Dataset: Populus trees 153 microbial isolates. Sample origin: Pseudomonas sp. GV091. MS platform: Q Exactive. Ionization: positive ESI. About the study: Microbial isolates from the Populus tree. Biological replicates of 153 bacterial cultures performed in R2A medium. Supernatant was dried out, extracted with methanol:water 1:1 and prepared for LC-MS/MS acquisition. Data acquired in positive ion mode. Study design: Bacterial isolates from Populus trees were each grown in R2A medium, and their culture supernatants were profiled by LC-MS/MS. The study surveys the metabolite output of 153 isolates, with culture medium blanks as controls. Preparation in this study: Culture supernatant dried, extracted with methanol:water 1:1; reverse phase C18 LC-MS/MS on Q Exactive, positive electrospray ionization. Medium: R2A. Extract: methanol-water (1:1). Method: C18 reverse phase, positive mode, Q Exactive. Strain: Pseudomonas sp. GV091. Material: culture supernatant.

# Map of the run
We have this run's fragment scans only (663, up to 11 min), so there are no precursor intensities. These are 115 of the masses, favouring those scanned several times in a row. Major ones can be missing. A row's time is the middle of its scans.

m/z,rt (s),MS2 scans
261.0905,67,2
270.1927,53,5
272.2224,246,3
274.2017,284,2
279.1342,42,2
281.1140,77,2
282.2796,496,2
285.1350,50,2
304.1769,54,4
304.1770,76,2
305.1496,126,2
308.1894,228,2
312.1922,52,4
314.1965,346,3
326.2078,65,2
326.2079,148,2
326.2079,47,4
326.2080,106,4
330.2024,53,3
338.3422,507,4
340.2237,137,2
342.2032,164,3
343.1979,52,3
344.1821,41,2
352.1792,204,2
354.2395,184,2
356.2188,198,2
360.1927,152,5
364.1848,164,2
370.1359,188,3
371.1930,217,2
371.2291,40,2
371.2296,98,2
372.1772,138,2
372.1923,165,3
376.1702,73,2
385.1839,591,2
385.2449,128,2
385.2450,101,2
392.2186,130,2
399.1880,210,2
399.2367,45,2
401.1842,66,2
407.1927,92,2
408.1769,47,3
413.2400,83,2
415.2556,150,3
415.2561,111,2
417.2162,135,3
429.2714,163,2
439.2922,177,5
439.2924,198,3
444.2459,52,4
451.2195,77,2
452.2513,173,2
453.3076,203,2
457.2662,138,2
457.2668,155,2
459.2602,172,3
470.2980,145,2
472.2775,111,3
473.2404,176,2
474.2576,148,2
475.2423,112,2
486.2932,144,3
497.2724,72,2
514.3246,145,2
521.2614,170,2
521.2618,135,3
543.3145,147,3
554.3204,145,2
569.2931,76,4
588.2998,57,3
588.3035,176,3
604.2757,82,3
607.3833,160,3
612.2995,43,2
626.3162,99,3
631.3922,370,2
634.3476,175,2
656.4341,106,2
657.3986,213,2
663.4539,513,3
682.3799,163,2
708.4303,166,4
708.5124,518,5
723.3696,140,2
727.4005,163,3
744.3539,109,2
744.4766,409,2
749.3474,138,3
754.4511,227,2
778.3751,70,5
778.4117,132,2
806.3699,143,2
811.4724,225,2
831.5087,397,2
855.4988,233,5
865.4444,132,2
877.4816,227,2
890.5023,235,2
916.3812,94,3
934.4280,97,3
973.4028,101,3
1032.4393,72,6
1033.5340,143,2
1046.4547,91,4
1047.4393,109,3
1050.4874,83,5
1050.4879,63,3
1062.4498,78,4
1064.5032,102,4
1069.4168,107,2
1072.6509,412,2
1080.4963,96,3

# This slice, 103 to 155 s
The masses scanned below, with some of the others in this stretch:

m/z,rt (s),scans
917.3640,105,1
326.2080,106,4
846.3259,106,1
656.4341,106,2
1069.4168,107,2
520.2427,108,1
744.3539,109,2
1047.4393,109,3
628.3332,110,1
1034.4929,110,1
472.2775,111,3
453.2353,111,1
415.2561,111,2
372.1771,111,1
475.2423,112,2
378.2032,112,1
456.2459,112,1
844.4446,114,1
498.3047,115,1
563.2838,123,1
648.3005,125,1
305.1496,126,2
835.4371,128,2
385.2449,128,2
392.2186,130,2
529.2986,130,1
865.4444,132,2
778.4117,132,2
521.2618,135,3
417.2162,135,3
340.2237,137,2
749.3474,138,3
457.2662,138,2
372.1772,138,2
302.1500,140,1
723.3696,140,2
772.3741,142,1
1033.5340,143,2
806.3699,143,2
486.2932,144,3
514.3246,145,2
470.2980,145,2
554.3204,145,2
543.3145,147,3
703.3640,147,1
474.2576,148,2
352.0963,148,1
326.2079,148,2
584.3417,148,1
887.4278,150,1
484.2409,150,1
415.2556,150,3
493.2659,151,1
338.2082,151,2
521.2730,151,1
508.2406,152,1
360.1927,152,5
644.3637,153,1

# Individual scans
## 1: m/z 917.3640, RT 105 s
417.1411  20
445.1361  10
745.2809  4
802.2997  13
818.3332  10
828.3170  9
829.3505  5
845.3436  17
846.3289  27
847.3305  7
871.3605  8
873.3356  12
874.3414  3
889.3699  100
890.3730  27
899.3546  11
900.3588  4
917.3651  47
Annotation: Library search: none. No confident formula. Neutral losses: H2O to 899.3546, CO to 889.3699.

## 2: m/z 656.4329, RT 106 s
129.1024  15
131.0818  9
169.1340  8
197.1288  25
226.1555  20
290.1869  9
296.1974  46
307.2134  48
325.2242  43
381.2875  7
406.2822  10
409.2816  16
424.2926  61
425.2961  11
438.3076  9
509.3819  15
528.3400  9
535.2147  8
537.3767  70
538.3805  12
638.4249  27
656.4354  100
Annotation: Likely formula C31H57N7O8 ([M+H]+, ion C31H58N7O8+). Estimated probability 0.98.
Peaks: 129.1024 C6H13N2O+; 131.0818 C5H11N2O2+; 169.1340 C9H17N2O+; 197.1288 C10H17N2O2+; 226.1555 C11H20N3O2+; 290.1869 C16H24N3O2+; 296.1974 C15H26N3O3+; 307.2134 C16H27N4O2+; 325.2242 C16H29N4O3+; 406.2822 C21H36N5O3+; 528.3400 C25H46N5O7+; 537.3767 C27H49N6O5+; 638.4249 C31H56N7O7+ loss of H2O; 656.4354 C31H58N7O8+ precursor

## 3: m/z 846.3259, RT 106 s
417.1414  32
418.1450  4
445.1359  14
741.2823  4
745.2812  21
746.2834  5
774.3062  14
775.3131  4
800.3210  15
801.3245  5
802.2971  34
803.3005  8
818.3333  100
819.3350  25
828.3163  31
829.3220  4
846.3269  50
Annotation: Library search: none. No confident formula. Neutral losses: H2O to 828.3163, CO to 818.3333, CH2O2 to 800.3210.

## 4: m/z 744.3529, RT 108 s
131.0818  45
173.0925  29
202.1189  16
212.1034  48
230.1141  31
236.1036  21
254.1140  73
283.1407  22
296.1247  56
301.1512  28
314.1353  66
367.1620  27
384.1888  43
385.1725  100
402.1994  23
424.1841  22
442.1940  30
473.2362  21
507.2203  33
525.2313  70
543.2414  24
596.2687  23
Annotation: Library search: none. No confident formula. By mass alone: 173.0925 C7H13N2O3+, 131.0818 C5H11N2O2+.

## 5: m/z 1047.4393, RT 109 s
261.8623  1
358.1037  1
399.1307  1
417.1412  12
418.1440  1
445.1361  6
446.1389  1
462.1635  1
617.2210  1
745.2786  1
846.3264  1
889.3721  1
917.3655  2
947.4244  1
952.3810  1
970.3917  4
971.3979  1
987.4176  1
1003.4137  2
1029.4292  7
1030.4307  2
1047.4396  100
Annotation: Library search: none. No confident formula. Neutral losses: H2O to 1029.4292, C2H4O2 to 987.4176.

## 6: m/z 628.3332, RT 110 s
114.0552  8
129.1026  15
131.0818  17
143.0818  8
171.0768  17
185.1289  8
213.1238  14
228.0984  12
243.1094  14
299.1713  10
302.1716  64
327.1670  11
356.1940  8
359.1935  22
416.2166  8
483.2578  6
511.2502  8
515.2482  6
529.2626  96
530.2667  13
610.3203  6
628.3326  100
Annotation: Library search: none. No confident formula. By mass alone: 171.0768 C7H11N2O3+, 143.0818 C6H11N2O2+, 131.0818 C5H11N2O2+, 129.1026 C6H13N2O+, 114.0552 C5H8NO2+.

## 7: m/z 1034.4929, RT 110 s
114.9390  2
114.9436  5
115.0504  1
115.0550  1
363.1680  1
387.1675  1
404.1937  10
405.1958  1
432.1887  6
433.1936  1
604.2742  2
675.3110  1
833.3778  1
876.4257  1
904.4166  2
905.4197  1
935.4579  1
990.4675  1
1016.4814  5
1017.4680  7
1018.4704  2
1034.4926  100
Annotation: Likely formula C22H32N6O8 ([2M+NH4]+, ion C44H68N13O16+). This ion alone may not settle the call. Estimated probability 0.78.
Peaks: 115.0504 C4H7N2O2+; 115.0550 C9H7+; 935.4579 C40H63N12O14+ loss of C4H5NO2; 990.4675 C42H64N13O15+ loss of C2H4O; 1016.4814 C44H66N13O15+ loss of H2O; 1017.4680 C44H65N12O16+ loss of NH3; 1034.4926 C44H68N13O16+ precursor

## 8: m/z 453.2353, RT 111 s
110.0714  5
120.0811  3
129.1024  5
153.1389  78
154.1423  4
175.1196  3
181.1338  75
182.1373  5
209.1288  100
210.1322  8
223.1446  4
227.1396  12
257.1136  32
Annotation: Likely formula C21H32N4O7 ([M+H]+, ion C21H33N4O7+). Estimated probability 0.86.
Peaks: 110.0714 C5H8N3+; 129.1024 C6H13N2O+; 153.1389 C9H17N2+; 181.1338 C10H17N2O+; 209.1288 C11H17N2O2+; 223.1446 C12H19N2O2+; 227.1396 C11H19N2O3+; 257.1136 C11H17N2O5+

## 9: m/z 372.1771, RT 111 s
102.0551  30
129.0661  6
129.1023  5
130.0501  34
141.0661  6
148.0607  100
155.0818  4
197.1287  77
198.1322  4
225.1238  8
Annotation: Likely formula C16H25N3O7 ([M+H]+, ion C16H26N3O7+). Estimated probability 0.90. Class: Polypeptides.
Peaks: 102.0551 C4H8NO2+; 129.0661 C5H9N2O2+; 129.1023 C6H13N2O+; 130.0501 C5H8NO3+; 141.0661 C6H9N2O2+; 148.0607 C5H10NO4+; 155.0818 C7H11N2O2+; 197.1287 C10H17N2O2+; 225.1238 C11H17N2O3+
Possible structures for C16H25N3O7 [M+H]+ (probability): 11% CC(C)CC(NC(=O)C1CCC(=O)N1)C(=O)NC(CCC(=O)O)C(=O)O (in silico); 3% CCC(C)C(NC(=O)C1CCC(=O)N1)C(=O)NC(CCC(=O)O)C(=O)O (in silico); 86% other

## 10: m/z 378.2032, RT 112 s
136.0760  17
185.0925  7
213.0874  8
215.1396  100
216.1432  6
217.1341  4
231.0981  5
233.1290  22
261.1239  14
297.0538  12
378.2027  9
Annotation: Likely Tyr-Pro-Val, CC(C)C(NC(=O)C1CCCN1C(=O)C(N)Cc1ccc(O)cc1)C(=O)O or a close isomer (C19H27N3O5, [M+H]+). Estimated probability 0.73. Class: Carboxylic acids and derivatives.
Peaks: 136.0760 C8H10NO+; 185.0925 C8H13N2O3+; 213.0874 C9H13N2O4+; 215.1396 C10H19N2O3+; 231.0981 C9H15N2O5+; 233.1290 C13H17N2O2+; 261.1239 C14H17N2O3+; 378.2027 C19H28N3O5+ precursor

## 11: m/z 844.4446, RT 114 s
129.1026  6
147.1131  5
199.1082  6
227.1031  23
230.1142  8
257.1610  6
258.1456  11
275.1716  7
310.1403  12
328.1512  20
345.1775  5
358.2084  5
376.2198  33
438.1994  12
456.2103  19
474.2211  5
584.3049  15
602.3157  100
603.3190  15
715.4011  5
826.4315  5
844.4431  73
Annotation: Best ion formula, uncertain: C36H62N9O14+. Estimated probability 0.68.
Peaks: 129.1026 C6H13N2O+; 147.1131 C6H15N2O2+; 199.1082 C9H15N2O3+; 227.1031 C10H15N2O4+; 257.1610 C11H21N4O3+; 275.1716 C11H23N4O4+; 826.4315 C36H60N9O13+ loss of H2O; 844.4431 C36H62N9O14+ precursor

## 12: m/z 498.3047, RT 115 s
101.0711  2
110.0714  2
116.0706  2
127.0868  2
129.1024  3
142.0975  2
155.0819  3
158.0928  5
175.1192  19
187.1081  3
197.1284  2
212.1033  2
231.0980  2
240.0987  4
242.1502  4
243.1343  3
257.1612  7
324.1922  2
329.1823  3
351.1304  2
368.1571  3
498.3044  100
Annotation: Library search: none. Tentative formulas, best first: C25H41N5NaO4+, score 0.09. By mass alone: 158.0928 C6H12N3O2+, 155.0819 C7H11N2O2+, 142.0975 C6H12N3O+, 129.1024 C6H13N2O+, 127.0868 C6H11N2O+, 116.0706 C5H10NO2+, 110.0714 C5H8N3+, 101.0711 C4H9N2O+.

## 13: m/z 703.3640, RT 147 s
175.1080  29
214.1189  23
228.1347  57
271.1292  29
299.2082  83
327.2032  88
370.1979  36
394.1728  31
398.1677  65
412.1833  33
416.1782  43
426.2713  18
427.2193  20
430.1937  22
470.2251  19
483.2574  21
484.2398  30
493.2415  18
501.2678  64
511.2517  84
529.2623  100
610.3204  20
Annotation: Best ion formula, uncertain: C29H51N8O12+. Estimated probability 0.64.
Peaks: 175.1080 C7H15N2O3+; 214.1189 C9H16N3O3+; 228.1347 C10H18N3O3+; 271.1292 C12H19N2O5+; 299.2082 C14H27N4O3+; 394.1728 C17H24N5O6+; 529.2623 C22H37N6O9+; 610.3204 C27H44N7O9+ loss of C2H7NO3

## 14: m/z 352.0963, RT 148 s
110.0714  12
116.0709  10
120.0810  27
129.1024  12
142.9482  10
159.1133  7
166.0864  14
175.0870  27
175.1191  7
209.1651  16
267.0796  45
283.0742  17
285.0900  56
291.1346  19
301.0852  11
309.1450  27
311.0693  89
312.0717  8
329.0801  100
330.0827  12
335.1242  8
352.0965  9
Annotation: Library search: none. No confident formula. By mass alone: 129.1024 C6H13N2O+, 120.0810 C8H10N+, 116.0709 C5H10NO2+, 110.0714 C5H8N3+.

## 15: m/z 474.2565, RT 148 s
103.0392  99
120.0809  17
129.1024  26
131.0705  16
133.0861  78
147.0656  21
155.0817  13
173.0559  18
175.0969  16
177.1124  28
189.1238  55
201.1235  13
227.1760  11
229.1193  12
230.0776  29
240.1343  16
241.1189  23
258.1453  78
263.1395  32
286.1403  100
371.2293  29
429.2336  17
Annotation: Likely formula C20H35N5O8 ([M+H]+, ion C20H36N5O8+). Estimated probability 0.84.
Peaks: 103.0392 C4H7O3+; 120.0809 C8H10N+; 129.1024 C6H13N2O+; 131.0705 C6H11O3+; 133.0861 C6H13O3+; 147.0656 C6H11O4+; 155.0817 C7H11N2O2+; 173.0559 C6H9N2O4+; 175.0969 C8H15O4+; 177.1124 C8H17O4+; 189.1238 C8H17N2O3+; 201.1235 C9H17N2O3+; 227.1760 C12H23N2O2+; 229.1193 C10H17N2O4+; 230.0776 C8H12N3O5+; 240.1343 C11H18N3O3+; 241.1189 C11H17N2O4+; 258.1453 C11H20N3O4+; 263.1395 C14H19N2O3+; 286.1403 C12H20N3O5+; 371.2293 C17H31N4O5+; 429.2336 C19H33N4O7+ loss of CH3NO

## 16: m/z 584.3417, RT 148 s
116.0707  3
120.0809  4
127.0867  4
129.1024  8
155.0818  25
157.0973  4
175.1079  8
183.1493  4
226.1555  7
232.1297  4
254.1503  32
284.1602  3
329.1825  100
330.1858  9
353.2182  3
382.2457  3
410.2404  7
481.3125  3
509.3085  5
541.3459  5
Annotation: Likely formula C26H45N7O8 ([M+H]+, ion C26H46N7O8+). Estimated probability 0.87.
Peaks: 129.1024 C6H13N2O+; 155.0818 C7H11N2O2+; 157.0973 C7H13N2O2+; 175.1079 C7H15N2O3+; 226.1555 C11H20N3O2+; 254.1503 C12H20N3O3+; 329.1825 C14H25N4O5+; 410.2404 C19H32N5O5+; 509.3085 C24H41N6O6+ loss of C2H5NO2
Possible structures for C26H45N7O8 [M+H]+ (probability): 15% CC(C)C(NC(=O)CNC(=O)C1CCCN1C(=O)C(NC(=O)C(NC(=O)CN)C(C)C)C(C)C)C(=O)NCC(=O)O (in silico); 85% other

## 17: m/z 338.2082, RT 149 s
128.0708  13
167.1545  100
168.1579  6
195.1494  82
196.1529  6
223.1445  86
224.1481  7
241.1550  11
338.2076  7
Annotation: Likely formula C17H27N3O4 ([M+H]+, ion C17H28N3O4+). Estimated probability 0.89. Class: Carboxylic acids and derivatives.
Peaks: 128.0708 C6H10NO2+; 167.1545 C10H19N2+; 195.1494 C11H19N2O+; 223.1445 C12H19N2O2+; 241.1550 C12H21N2O3+ loss of C5H7NO; 338.2076 C17H28N3O4+ precursor

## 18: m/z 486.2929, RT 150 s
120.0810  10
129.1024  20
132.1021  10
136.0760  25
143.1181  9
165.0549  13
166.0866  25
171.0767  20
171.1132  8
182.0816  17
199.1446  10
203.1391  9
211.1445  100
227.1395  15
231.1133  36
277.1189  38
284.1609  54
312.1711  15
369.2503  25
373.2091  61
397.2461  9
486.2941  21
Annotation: Likely formula C22H39N5O7 ([M+H]+, ion C22H40N5O7+). Estimated probability 0.84.
Peaks: 120.0810 C8H10N+; 129.1024 C6H13N2O+; 132.1021 C6H14NO2+; 136.0760 C8H10NO+; 143.1181 C7H15N2O+; 165.0549 C9H9O3+; 166.0866 C9H12NO2+; 171.0767 C7H11N2O3+; 171.1132 C8H15N2O2+; 182.0816 C9H12NO3+; 199.1446 C10H19N2O2+; 203.1391 C9H19N2O3+; 211.1445 C11H19N2O2+; 227.1395 C11H19N2O3+; 231.1133 C13H15N2O2+; 284.1609 C13H22N3O4+; 369.2503 C18H33N4O4+; 373.2091 C16H29N4O6+; 486.2941 C22H40N5O7+ precursor

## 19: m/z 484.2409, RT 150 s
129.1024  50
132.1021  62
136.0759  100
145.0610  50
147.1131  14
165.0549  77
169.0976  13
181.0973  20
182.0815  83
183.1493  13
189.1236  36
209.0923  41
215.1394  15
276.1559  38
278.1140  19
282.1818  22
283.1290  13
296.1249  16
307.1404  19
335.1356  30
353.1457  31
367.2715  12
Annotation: Likely formula C21H33N5O8 ([M+H]+, ion C21H34N5O8+). This scan alone may not settle the call. Estimated probability 0.74.
Peaks: 129.1024 C6H13N2O+; 132.1021 C6H14NO2+; 136.0759 C8H10NO+; 145.0610 C5H9N2O3+; 147.1131 C6H15N2O2+; 165.0549 C9H9O3+; 169.0976 C8H13N2O2+; 181.0973 C9H13N2O2+; 182.0815 C9H12NO3+; 183.1493 C10H19N2O+; 189.1236 C8H17N2O3+; 209.0923 C10H13N2O3+; 215.1394 C10H19N2O3+; 276.1559 C11H22N3O5+; 278.1140 C13H16N3O4+; 282.1818 C14H24N3O3+; 283.1290 C13H19N2O5+; 296.1249 C13H18N3O5+; 307.1404 C14H19N4O4+; 335.1356 C15H19N4O5+; 353.1457 C15H21N4O6+

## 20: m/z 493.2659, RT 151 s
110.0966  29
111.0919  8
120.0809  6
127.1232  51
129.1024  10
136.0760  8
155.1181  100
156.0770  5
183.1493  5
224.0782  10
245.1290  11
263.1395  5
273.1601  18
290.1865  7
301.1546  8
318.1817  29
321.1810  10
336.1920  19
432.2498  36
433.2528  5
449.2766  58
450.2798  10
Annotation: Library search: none. Tentative formulas, best first: C24H37N4O7+, score 0.30. Neutral losses: CO2 to 449.2766. By mass alone: 156.0770 C6H10N3O2+, 155.1181 C8H15N2O+, 136.0760 C8H10NO+, 129.1024 C6H13N2O+, 127.1232 C7H15N2+, 120.0809 C8H10N+, 111.0919 C6H11N2+, 110.0966 C7H12N+.

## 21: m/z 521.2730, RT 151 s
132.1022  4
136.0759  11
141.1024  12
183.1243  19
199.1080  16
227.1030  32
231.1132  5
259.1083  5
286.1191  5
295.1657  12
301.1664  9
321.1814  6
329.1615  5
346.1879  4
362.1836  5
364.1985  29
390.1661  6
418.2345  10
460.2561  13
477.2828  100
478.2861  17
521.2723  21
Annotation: Best ion formula, uncertain: C24H37N6O7+. Estimated probability 0.60.
Peaks: 136.0759 C8H10NO+; 141.1024 C7H13N2O+; 183.1243 C8H15N4O+; 199.1080 C9H15N2O3+; 227.1030 C10H15N2O4+; 231.1132 C13H15N2O2+; 259.1083 C14H15N2O3+; 286.1191 C15H16N3O3+; 301.1664 C16H21N4O2+; 321.1814 C17H25N2O4+; 329.1615 C17H21N4O3+; 362.1836 C17H24N5O4+; 364.1985 C17H26N5O4+; 390.1661 C19H24N3O6+; 418.2345 C22H32N3O5+; 460.2561 C23H34N5O5+ loss of CH3NO2; 477.2828 C23H37N6O5+ loss of CO2; 521.2723 C24H37N6O7+ precursor

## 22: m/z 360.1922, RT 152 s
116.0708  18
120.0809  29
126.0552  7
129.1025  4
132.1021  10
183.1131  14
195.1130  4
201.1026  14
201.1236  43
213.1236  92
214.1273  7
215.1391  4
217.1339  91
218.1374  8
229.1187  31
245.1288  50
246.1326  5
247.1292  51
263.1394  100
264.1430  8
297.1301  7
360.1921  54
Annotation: [M+H]+ of C19H25N3O4; a weak lead is Pro-Pro-Phe, O=C(O)C(Cc1ccccc1)NC(=O)C1CCCN1C(=O)C1CCCN1 or something close to it. Estimated probability 0.52. Class: Polypeptides.
Peaks: 116.0708 C5H10NO2+; 120.0809 C8H10N+; 126.0552 C6H8NO2+; 129.1025 C6H13N2O+; 132.1021 C6H14NO2+; 183.1131 C9H15N2O2+; 201.1026 C12H13N2O+; 201.1236 C9H17N2O3+; 213.1236 C10H17N2O3+; 217.1339 C13H17N2O+; 229.1187 C10H17N2O4+; 245.1288 C14H17N2O2+; 263.1394 C14H19N2O3+ loss of C5H7NO; 360.1921 C19H26N3O4+ precursor

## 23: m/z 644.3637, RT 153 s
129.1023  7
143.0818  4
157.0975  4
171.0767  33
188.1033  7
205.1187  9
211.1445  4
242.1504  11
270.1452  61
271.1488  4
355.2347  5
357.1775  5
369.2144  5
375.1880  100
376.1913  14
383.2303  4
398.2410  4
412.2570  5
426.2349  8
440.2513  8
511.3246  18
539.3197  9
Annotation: Likely formula C28H49N7O10 ([M+H]+, ion C28H50N7O10+). Estimated probability 0.80.
Peaks: 129.1023 C6H13N2O+; 171.0767 C7H11N2O3+; 188.1033 C7H14N3O3+; 205.1187 C8H17N2O4+; 242.1504 C11H20N3O3+; 270.1452 C12H20N3O4+; 355.2347 C17H31N4O4+; 357.1775 C15H25N4O6+; 369.2144 C17H29N4O5+; 375.1880 C15H27N4O7+; 398.2410 C18H32N5O5+; 440.2513 C20H34N5O6+; 539.3197 C25H43N6O7+

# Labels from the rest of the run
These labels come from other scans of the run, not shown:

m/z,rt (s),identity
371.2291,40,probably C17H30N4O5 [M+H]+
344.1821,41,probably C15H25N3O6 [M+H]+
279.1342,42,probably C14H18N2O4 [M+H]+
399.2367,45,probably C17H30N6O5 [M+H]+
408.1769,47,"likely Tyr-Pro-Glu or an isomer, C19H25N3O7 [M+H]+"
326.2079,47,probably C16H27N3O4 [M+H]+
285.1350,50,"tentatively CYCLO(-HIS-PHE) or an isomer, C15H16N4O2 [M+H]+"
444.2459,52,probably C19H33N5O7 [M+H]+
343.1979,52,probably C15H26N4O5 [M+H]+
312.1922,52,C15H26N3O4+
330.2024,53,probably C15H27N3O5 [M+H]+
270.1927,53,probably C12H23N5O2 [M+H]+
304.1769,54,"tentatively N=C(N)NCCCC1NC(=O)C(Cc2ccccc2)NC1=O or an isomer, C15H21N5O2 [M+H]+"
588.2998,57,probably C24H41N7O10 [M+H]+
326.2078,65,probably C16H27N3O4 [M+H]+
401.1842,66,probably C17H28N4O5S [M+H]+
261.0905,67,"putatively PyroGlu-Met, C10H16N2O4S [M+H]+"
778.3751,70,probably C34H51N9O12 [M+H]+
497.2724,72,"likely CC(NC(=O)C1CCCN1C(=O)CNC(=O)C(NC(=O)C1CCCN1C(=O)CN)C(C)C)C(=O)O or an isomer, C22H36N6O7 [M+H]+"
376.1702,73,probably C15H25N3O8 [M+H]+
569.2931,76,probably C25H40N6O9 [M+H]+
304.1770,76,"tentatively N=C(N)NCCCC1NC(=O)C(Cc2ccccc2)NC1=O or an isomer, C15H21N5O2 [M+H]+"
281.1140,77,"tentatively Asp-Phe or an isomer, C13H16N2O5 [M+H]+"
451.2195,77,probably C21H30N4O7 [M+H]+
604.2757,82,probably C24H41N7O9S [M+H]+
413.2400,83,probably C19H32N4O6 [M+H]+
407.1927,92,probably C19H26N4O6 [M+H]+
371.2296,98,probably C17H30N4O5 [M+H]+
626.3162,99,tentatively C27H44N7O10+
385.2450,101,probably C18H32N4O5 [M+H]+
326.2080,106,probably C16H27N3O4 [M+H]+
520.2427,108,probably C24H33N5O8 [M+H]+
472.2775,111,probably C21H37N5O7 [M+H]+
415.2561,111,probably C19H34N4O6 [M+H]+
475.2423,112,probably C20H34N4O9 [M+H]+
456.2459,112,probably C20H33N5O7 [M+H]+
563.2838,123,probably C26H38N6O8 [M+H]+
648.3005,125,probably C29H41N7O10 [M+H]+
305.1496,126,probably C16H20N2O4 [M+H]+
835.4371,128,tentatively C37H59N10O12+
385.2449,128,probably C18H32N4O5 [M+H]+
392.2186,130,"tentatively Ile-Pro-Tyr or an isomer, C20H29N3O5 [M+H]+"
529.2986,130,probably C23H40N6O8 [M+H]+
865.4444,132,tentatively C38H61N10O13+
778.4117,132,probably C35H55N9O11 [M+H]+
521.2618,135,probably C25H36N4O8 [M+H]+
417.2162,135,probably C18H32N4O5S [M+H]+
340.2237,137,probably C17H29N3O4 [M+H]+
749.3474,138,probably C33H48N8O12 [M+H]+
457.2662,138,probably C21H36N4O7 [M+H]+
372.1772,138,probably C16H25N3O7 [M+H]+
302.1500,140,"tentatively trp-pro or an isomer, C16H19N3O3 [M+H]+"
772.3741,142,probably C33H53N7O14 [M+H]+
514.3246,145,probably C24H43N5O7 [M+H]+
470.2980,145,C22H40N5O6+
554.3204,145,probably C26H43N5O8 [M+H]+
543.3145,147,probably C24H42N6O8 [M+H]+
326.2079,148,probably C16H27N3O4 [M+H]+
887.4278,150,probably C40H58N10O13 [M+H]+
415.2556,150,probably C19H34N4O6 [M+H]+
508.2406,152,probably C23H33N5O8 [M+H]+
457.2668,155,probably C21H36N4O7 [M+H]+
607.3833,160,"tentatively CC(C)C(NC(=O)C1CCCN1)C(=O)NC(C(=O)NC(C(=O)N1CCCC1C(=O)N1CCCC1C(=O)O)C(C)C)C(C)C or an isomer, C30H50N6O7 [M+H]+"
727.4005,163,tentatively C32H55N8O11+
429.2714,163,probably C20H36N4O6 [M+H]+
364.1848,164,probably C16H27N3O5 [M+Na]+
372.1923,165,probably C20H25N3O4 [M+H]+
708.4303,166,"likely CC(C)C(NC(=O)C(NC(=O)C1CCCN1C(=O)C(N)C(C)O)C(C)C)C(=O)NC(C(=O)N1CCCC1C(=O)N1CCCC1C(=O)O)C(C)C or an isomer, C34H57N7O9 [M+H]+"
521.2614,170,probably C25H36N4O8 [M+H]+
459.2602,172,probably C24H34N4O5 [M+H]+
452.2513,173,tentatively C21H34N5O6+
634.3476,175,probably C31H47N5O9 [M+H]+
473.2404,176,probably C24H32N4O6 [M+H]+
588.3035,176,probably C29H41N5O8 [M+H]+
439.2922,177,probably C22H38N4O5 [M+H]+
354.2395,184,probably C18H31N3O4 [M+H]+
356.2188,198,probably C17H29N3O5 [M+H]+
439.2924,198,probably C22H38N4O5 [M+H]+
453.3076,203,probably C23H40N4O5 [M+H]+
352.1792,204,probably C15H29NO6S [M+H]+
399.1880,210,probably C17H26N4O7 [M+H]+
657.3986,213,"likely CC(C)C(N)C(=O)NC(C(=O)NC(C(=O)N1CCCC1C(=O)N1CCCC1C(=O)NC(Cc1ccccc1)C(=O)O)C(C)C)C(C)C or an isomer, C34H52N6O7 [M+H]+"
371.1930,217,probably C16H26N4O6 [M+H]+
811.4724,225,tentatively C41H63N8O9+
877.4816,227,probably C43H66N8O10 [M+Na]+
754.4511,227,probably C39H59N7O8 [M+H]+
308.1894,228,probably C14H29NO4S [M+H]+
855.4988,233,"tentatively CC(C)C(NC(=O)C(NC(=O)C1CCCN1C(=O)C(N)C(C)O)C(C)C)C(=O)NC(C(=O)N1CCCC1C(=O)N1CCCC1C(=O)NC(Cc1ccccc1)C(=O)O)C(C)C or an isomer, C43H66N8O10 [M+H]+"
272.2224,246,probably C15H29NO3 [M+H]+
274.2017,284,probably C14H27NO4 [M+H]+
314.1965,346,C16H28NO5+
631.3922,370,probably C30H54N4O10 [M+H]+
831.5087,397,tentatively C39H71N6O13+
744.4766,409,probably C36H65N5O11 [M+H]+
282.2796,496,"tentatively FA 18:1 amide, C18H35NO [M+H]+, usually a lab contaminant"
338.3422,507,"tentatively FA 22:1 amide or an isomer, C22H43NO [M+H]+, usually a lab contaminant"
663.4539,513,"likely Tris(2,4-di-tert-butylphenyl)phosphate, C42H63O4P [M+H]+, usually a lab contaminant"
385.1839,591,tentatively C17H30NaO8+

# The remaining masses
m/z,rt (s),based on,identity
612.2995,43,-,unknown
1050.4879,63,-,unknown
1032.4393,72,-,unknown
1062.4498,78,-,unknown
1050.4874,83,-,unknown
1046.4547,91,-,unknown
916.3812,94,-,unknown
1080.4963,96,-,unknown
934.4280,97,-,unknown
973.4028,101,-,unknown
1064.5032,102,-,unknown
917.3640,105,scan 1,unknown
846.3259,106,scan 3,unknown
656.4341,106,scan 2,probably C31H57N7O8 [M+H]+
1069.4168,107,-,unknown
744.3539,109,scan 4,unknown
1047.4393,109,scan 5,unknown
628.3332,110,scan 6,unknown
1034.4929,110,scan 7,probably C22H32N6O8 [2M+NH4]+
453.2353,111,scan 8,probably C21H32N4O7 [M+H]+
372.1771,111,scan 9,probably C16H25N3O7 [M+H]+
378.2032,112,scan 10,"likely Tyr-Pro-Val or an isomer, C19H27N3O5 [M+H]+"
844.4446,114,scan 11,tentatively C36H62N9O14+
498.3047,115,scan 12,unknown
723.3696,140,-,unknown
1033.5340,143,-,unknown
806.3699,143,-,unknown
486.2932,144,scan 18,probably C22H39N5O7 [M+H]+
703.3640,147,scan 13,tentatively C29H51N8O12+
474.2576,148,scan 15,probably C20H35N5O8 [M+H]+
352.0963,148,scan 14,unknown
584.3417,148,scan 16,probably C26H45N7O8 [M+H]+
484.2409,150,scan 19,probably C21H33N5O8 [M+H]+
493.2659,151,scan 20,unknown
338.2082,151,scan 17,probably C17H27N3O4 [M+H]+
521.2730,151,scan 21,tentatively C24H37N6O7+
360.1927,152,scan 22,"tentatively Pro-Pro-Phe or an isomer, C19H25N3O4 [M+H]+"
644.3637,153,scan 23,probably C28H49N7O10 [M+H]+
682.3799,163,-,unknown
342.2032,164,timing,probably [M+H]+ of the molecule that gives 364.1848 (C16H27N3O5)
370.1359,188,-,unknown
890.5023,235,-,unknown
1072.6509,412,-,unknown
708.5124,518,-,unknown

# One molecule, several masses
- At 164 s, 2 masses probably come from one molecule, C16H27N3O5: 364.1848 [M+Na]+ and 342.2032 [M+H]+.